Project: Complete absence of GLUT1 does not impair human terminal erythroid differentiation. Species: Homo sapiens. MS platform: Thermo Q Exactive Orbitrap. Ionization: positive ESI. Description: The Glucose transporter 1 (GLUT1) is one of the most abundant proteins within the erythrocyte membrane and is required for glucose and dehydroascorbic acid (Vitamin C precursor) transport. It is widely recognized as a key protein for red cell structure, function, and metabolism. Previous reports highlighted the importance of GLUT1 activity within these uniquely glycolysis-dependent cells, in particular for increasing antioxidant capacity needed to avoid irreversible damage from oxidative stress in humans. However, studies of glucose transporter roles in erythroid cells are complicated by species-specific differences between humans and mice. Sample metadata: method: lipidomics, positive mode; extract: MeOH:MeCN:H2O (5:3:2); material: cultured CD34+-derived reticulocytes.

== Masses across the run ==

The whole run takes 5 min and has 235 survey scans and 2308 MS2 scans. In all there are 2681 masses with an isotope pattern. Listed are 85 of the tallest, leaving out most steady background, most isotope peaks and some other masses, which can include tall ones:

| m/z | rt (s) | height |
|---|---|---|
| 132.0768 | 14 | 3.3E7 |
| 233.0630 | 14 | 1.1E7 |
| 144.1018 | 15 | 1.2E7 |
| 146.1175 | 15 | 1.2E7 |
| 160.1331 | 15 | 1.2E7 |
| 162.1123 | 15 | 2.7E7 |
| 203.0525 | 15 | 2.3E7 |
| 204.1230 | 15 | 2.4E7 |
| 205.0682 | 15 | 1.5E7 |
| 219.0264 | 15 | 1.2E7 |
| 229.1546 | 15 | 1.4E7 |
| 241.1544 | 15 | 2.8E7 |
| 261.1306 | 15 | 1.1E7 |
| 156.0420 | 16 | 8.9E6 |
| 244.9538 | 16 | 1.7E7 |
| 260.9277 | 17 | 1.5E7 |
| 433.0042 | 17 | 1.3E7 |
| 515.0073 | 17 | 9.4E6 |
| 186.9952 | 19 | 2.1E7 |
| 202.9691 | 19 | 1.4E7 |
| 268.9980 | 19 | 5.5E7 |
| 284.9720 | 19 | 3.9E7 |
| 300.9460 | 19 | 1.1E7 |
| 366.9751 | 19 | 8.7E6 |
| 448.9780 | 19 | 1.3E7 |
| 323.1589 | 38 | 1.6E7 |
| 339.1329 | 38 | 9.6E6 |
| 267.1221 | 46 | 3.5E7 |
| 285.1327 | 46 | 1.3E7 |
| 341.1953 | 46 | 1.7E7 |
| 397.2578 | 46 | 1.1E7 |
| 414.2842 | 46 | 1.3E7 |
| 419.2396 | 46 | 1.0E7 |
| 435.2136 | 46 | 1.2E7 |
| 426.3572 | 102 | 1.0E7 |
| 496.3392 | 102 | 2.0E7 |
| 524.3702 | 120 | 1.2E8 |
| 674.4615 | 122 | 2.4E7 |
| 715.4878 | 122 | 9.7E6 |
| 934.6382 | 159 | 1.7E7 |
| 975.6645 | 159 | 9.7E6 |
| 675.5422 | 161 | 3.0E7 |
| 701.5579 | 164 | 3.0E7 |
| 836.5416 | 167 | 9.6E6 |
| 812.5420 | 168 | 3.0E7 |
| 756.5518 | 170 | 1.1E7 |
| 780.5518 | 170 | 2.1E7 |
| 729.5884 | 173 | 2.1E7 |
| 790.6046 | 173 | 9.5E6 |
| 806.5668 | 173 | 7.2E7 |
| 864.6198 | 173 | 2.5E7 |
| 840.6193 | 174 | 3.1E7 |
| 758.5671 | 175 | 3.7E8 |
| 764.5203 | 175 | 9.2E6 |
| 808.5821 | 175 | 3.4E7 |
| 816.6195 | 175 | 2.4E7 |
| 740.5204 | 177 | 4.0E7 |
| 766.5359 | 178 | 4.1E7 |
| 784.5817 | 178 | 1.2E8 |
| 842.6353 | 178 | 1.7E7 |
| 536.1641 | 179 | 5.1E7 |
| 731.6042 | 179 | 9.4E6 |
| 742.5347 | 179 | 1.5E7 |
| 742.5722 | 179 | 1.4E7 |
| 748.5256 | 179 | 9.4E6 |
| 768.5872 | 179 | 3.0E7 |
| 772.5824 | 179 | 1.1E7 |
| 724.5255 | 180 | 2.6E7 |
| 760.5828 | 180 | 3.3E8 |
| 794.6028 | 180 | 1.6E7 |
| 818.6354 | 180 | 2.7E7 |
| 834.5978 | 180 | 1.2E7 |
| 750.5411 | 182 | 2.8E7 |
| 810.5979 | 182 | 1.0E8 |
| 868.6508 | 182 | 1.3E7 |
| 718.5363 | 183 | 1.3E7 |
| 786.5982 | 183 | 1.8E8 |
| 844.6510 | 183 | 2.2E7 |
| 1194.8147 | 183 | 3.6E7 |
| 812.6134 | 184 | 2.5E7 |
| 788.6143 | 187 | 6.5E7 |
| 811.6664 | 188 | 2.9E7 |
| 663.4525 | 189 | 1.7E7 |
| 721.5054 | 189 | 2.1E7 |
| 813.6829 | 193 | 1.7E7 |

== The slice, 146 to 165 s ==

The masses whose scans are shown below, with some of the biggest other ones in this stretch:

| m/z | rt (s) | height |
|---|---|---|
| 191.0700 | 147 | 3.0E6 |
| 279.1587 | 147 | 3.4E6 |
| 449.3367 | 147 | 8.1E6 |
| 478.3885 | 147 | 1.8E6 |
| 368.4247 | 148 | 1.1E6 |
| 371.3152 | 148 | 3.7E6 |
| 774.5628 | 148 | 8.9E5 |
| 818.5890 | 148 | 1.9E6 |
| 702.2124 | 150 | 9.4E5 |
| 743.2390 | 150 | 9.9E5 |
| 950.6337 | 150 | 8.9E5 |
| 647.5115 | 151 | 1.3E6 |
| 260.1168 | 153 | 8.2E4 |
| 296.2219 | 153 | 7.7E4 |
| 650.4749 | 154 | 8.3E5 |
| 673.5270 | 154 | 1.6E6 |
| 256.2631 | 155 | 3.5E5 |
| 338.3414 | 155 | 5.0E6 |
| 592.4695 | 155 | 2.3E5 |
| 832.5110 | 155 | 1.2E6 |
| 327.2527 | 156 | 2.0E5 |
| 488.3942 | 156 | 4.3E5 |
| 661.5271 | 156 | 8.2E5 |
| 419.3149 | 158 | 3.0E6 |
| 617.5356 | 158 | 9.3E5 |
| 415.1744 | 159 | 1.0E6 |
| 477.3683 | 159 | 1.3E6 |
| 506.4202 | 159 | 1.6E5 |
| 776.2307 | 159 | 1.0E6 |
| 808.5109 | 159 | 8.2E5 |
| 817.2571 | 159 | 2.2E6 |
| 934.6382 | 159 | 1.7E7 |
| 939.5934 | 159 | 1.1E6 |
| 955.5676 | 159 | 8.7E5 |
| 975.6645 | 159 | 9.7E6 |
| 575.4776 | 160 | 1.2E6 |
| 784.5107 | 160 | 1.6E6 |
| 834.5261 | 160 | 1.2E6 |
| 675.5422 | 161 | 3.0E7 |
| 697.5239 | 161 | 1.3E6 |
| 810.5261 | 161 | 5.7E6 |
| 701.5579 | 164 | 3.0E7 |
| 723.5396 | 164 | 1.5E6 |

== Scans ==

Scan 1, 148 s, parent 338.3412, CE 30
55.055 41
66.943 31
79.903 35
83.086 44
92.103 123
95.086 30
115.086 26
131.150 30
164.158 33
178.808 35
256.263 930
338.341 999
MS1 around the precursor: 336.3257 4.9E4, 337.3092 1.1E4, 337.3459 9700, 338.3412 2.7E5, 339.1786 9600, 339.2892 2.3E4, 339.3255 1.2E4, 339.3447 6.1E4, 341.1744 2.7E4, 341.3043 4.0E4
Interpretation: Ion formula C22H44NO+; adduct and structure open.

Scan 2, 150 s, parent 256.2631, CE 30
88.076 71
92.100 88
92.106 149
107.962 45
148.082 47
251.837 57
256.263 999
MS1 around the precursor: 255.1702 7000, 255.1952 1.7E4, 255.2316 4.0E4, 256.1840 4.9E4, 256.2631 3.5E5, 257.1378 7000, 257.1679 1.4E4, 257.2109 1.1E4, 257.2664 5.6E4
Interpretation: Ion formula C16H34NO+; adduct and structure open. This scan alone may not settle the call.

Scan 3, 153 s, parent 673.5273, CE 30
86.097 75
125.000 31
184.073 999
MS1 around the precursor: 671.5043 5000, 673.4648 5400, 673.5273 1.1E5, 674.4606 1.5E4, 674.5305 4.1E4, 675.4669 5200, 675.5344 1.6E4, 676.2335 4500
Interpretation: [M+H]+ of SM 32:2;O2, C37H73N2O6P (rule-based lipid annotation). Sum composition; the individual chains are not resolved.
Peak formulas, by exact mass: m/z 184.073 C5H15NO4P+; m/z 86.097 C5H12N+

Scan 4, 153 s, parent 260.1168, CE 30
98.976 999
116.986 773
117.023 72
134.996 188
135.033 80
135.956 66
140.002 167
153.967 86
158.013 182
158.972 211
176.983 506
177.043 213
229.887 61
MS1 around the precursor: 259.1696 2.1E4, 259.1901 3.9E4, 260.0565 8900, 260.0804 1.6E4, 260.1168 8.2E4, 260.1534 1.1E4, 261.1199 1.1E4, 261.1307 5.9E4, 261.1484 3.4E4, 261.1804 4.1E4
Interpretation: Likely calcium adduct ion: CaC10H22NO4+.

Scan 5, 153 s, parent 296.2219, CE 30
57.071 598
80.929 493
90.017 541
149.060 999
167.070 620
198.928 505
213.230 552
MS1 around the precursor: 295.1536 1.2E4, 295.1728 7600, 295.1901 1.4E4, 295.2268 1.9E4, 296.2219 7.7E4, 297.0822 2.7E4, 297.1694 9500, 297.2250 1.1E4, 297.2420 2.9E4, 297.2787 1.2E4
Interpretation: Tentative composition C17H30NO3+.
Peak formulas, by exact mass: m/z 167.070 C9H11O3+; m/z 149.060 C9H9O2+; m/z 57.071 C4H9+

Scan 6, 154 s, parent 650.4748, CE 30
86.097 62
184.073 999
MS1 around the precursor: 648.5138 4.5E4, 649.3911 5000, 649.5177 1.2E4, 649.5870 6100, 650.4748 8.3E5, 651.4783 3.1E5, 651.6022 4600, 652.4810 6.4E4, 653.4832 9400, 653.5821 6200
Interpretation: Lipid: PC 26:0 (C34H68NO8P, [M+H]+).
Peak formulas, by exact mass: m/z 184.073 C5H15NO4P+; m/z 86.097 C5H12N+

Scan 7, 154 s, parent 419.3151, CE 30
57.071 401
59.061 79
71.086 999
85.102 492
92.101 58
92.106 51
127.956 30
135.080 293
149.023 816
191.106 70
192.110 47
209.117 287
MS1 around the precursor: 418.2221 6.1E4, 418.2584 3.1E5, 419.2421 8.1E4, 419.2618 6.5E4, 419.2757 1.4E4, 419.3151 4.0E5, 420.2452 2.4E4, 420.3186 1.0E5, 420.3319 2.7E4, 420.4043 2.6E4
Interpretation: Formula C26H42O4 ([M+H]+), rings plus double bonds: 6. No structure assigned.
Peak formulas, by exact mass: m/z 209.117 C12H17O3+; m/z 149.023 C8H5O3+; m/z 135.080 C9H11O+; m/z 85.102 C6H13+; m/z 71.086 C5H11+; m/z 57.071 C4H9+

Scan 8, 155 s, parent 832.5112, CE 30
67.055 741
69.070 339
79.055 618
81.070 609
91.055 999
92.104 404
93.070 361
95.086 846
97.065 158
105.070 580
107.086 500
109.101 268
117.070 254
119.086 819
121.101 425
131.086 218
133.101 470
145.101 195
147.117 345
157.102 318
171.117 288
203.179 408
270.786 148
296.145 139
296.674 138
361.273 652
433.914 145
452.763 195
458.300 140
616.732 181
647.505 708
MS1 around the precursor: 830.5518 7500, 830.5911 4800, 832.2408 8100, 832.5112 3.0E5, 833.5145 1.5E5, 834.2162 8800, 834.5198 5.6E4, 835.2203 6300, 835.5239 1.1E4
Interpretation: Level 3: PS 40:8 | C46H74NO10P | [M+H]+.
Peak formulas, by exact mass: m/z 296.145 C22H18N+; m/z 171.117 C13H15+; m/z 157.102 C12H13+; m/z 147.117 C11H15+; m/z 133.101 C10H13+; m/z 131.086 C10H11+; m/z 121.101 C9H13+; m/z 119.086 C9H11+; m/z 117.070 C9H9+; m/z 109.101 C8H13+; m/z 107.086 C8H11+; m/z 105.070 C8H9+; m/z 97.065 C6H9O+; m/z 95.086 C7H11+; m/z 93.070 C7H9+; m/z 91.055 C7H7+; m/z 81.070 C6H9+; m/z 79.055 C6H7+; m/z 69.070 C5H9+; m/z 67.055 C5H7+

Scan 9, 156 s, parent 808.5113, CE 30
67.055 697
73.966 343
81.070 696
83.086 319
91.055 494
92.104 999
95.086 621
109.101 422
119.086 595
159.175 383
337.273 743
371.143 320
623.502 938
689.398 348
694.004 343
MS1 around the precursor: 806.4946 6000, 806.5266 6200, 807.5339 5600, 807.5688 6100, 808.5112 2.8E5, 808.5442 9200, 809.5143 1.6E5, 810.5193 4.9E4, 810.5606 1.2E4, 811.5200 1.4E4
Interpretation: Fragments are those of a phosphatidylserine. Mass fits PS 38:6, C44H74NO10P, as [M+H]+.
Peak formulas, by exact mass: m/z 371.143 C21H24O4P+; m/z 159.175 C10H23O+; m/z 119.086 C9H11+; m/z 109.101 C8H13+; m/z 95.086 C7H11+; m/z 91.055 C7H7+; m/z 83.086 C6H11+; m/z 81.070 C6H9+; m/z 67.055 C5H7+

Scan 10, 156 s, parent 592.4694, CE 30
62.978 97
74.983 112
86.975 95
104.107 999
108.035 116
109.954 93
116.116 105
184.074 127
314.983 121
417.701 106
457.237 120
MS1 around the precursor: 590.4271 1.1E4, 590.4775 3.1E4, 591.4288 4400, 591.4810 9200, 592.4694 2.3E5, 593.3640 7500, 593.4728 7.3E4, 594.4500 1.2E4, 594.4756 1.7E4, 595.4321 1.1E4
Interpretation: Probably LPC O-24:1, C32H66NO6P, as [M+H]+.
Peak formulas, by exact mass: m/z 184.074 C5H15NO4P+; m/z 104.107 C5H14NO+

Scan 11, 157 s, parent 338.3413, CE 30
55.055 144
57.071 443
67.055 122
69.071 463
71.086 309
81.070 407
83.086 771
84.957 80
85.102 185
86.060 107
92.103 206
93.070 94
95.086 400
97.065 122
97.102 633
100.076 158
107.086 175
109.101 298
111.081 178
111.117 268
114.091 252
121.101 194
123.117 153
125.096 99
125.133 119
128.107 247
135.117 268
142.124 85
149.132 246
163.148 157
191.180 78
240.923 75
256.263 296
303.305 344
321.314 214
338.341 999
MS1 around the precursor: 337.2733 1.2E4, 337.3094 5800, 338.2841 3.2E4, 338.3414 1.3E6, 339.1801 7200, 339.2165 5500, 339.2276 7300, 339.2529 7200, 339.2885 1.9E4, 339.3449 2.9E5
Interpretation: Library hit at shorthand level: FA 22:1 amide | C22H43NO | [M+H]+. Double-bond position and branching are not determined. (fatty acid amide).
Peak formulas, by exact mass: m/z 338.341 precursor; m/z 303.305 C22H39+; m/z 163.148 C12H19+; m/z 149.132 C11H17+; m/z 142.124 C8H16NO+; m/z 135.117 C10H15+; m/z 128.107 C7H14NO+; m/z 125.133 C9H17+; m/z 125.096 C8H13O+; m/z 123.117 C9H15+; m/z 121.101 C9H13+; m/z 114.091 C6H12NO+; m/z 111.117 C8H15+; m/z 111.081 C7H11O+; m/z 109.101 C8H13+; m/z 107.086 C8H11+; m/z 100.076 C5H10NO+; m/z 97.102 C7H13+; m/z 97.065 C6H9O+; m/z 95.086 C7H11+; m/z 93.070 C7H9+; m/z 86.060 C4H8NO+; m/z 85.102 C6H13+; m/z 83.086 C6H11+; m/z 81.070 C6H9+; m/z 71.086 C5H11+; m/z 69.071 C5H9+; m/z 67.055 C5H7+; m/z 57.071 C4H9+; m/z 55.055 C4H7+

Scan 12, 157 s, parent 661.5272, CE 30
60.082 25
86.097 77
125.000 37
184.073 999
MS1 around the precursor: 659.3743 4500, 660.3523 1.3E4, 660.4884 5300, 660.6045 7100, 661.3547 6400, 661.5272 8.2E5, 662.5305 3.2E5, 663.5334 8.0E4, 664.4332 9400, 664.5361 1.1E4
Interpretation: sphingomyelin; SM 31:1;O2; C36H73N2O6P; [M+H]+. Only the total of carbons and double bonds is known.
Peak formulas, by exact mass: m/z 184.073 C5H15NO4P+; m/z 86.097 C5H12N+

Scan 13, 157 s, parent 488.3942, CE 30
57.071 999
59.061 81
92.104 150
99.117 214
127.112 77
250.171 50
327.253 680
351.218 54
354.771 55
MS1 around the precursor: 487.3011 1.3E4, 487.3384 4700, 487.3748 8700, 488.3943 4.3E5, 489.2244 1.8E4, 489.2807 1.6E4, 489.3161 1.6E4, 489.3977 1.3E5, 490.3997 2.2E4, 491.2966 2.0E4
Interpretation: Tentative composition C27H54NO6+.
Peak formulas, by exact mass: m/z 327.253 C19H35O4+; m/z 127.112 C8H15O+; m/z 99.117 C7H15+; m/z 57.071 C4H9+

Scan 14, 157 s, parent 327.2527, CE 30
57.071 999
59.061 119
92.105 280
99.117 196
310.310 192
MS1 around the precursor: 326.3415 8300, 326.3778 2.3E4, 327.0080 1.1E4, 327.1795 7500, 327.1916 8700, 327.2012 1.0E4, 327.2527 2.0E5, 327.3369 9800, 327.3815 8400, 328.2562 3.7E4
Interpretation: Appears at about the same time as scan 13, which has this ion among its fragments, so it may be a piece formed before the scan. Without that clue: Ion formula C19H35O4+; adduct and structure open.
Peak formulas, by exact mass: m/z 99.117 C7H15+; m/z 57.071 C4H9+

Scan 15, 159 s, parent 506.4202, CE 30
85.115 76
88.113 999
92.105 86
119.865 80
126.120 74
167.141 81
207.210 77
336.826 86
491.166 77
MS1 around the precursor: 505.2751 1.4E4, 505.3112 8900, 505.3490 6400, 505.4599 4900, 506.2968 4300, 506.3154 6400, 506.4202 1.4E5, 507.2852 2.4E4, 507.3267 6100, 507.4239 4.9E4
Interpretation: Tentative composition C31H56NO4+.
Peak formulas, by exact mass: m/z 88.113 C5H14N+

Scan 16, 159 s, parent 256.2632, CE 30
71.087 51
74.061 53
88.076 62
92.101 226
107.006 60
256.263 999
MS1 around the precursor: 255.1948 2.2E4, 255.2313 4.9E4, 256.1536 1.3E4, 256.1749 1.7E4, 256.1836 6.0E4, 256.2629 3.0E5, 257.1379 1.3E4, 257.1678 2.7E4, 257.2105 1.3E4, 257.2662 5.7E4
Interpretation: Tentative composition C16H34NO+.

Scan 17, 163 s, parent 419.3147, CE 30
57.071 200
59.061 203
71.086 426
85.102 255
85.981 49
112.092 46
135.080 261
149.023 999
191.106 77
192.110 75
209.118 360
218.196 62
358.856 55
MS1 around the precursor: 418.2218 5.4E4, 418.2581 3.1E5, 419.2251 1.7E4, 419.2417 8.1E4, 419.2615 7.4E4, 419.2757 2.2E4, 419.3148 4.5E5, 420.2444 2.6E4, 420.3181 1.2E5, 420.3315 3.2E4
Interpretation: Formula candidates: C26H43O4+ 0.86. The first would be C26H42O4 as [M+H]+. Assuming C26H43O4+: fragments: 209.118 C12H17O3+, 149.023 C8H5O3+, 135.080 C9H11O+, 85.102 C6H13+, 71.086 C5H11+, 57.071 C4H9+. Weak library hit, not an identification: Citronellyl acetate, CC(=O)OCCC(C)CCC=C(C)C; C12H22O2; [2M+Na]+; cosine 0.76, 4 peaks.

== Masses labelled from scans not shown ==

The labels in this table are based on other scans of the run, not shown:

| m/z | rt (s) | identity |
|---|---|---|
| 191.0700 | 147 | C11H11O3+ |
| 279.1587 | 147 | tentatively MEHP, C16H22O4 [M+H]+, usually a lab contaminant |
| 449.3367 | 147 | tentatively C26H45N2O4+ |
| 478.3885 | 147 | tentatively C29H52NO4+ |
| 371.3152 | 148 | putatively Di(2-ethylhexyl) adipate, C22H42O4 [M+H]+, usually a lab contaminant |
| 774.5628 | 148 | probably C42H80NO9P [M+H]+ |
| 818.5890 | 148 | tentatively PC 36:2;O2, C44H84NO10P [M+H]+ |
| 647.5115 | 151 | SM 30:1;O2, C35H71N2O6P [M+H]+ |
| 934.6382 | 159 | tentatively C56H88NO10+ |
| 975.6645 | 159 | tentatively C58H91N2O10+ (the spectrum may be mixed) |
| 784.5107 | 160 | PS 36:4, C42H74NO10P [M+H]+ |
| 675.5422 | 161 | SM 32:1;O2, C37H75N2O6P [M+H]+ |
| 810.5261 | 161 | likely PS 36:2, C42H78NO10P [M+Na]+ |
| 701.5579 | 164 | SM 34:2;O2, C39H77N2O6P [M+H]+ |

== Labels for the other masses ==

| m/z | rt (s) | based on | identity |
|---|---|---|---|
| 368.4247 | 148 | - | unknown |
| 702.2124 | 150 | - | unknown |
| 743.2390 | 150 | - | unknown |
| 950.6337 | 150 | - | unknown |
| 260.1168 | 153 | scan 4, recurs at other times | probably a calcium adduct ion (perhaps background, or a peak's tail) |
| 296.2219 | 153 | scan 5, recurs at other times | tentatively C17H30NO3+ (perhaps background, or a peak's tail) |
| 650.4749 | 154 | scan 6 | PC 26:0, C34H68NO8P [M+H]+ |
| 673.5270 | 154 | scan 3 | SM 32:2;O2, C37H73N2O6P [M+H]+ |
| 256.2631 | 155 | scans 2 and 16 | probably C16H34NO+ |
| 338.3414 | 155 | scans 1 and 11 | putatively FA 22:1 amide, C22H43NO [M+H]+, usually a lab contaminant |
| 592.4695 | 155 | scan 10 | likely LPC O-24:1, C32H66NO6P [M+H]+ |
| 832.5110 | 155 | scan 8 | PS 40:8, C46H74NO10P [M+H]+ |
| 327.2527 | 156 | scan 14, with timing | C19H35O4+, probably an in-source fragment of the molecule that gives 488.3942 (tentatively C27H54NO6+) |
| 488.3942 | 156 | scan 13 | tentatively C27H54NO6+ |
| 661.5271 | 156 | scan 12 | SM 31:1;O2, C36H73N2O6P [M+H]+ |
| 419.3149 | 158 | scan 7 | probably C26H42O4 [M+H]+ |
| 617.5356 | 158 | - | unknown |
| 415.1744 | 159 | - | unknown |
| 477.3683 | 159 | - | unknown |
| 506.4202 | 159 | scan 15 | tentatively C31H56NO4+ |
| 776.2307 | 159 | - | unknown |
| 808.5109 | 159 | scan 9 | PS 38:6, C44H74NO10P [M+H]+ |
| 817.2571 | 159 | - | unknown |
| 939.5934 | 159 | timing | probably [M+Na]+ of the molecule that gives 934.6382 (tentatively C56H84O10) |
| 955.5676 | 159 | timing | probably [M+K]+ of the molecule that gives 934.6382 (tentatively C56H84O10) |
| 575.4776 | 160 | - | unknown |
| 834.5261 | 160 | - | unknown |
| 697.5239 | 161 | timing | probably [M+Na]+ of the molecule that gives 675.5422 (SM 32:1;O2) |
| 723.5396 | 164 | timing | probably [M+Na]+ of the molecule that gives 701.5579 (SM 34:2;O2) |

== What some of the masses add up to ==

- At 159 s, 3 masses probably come from one molecule, C56H84O10: 934.6382 [M+NH4]+, 939.5934 [M+Na]+ and 955.5676 [M+K]+.
- At 161 s, 2 masses probably come from one molecule, SM 32:1;O2 (C37H75N2O6P): 675.5422 [M+H]+ and 697.5239 [M+Na]+.
- At 164 s, 2 masses probably come from one molecule, SM 34:2;O2 (C39H77N2O6P): 701.5579 [M+H]+ and 723.5396 [M+Na]+.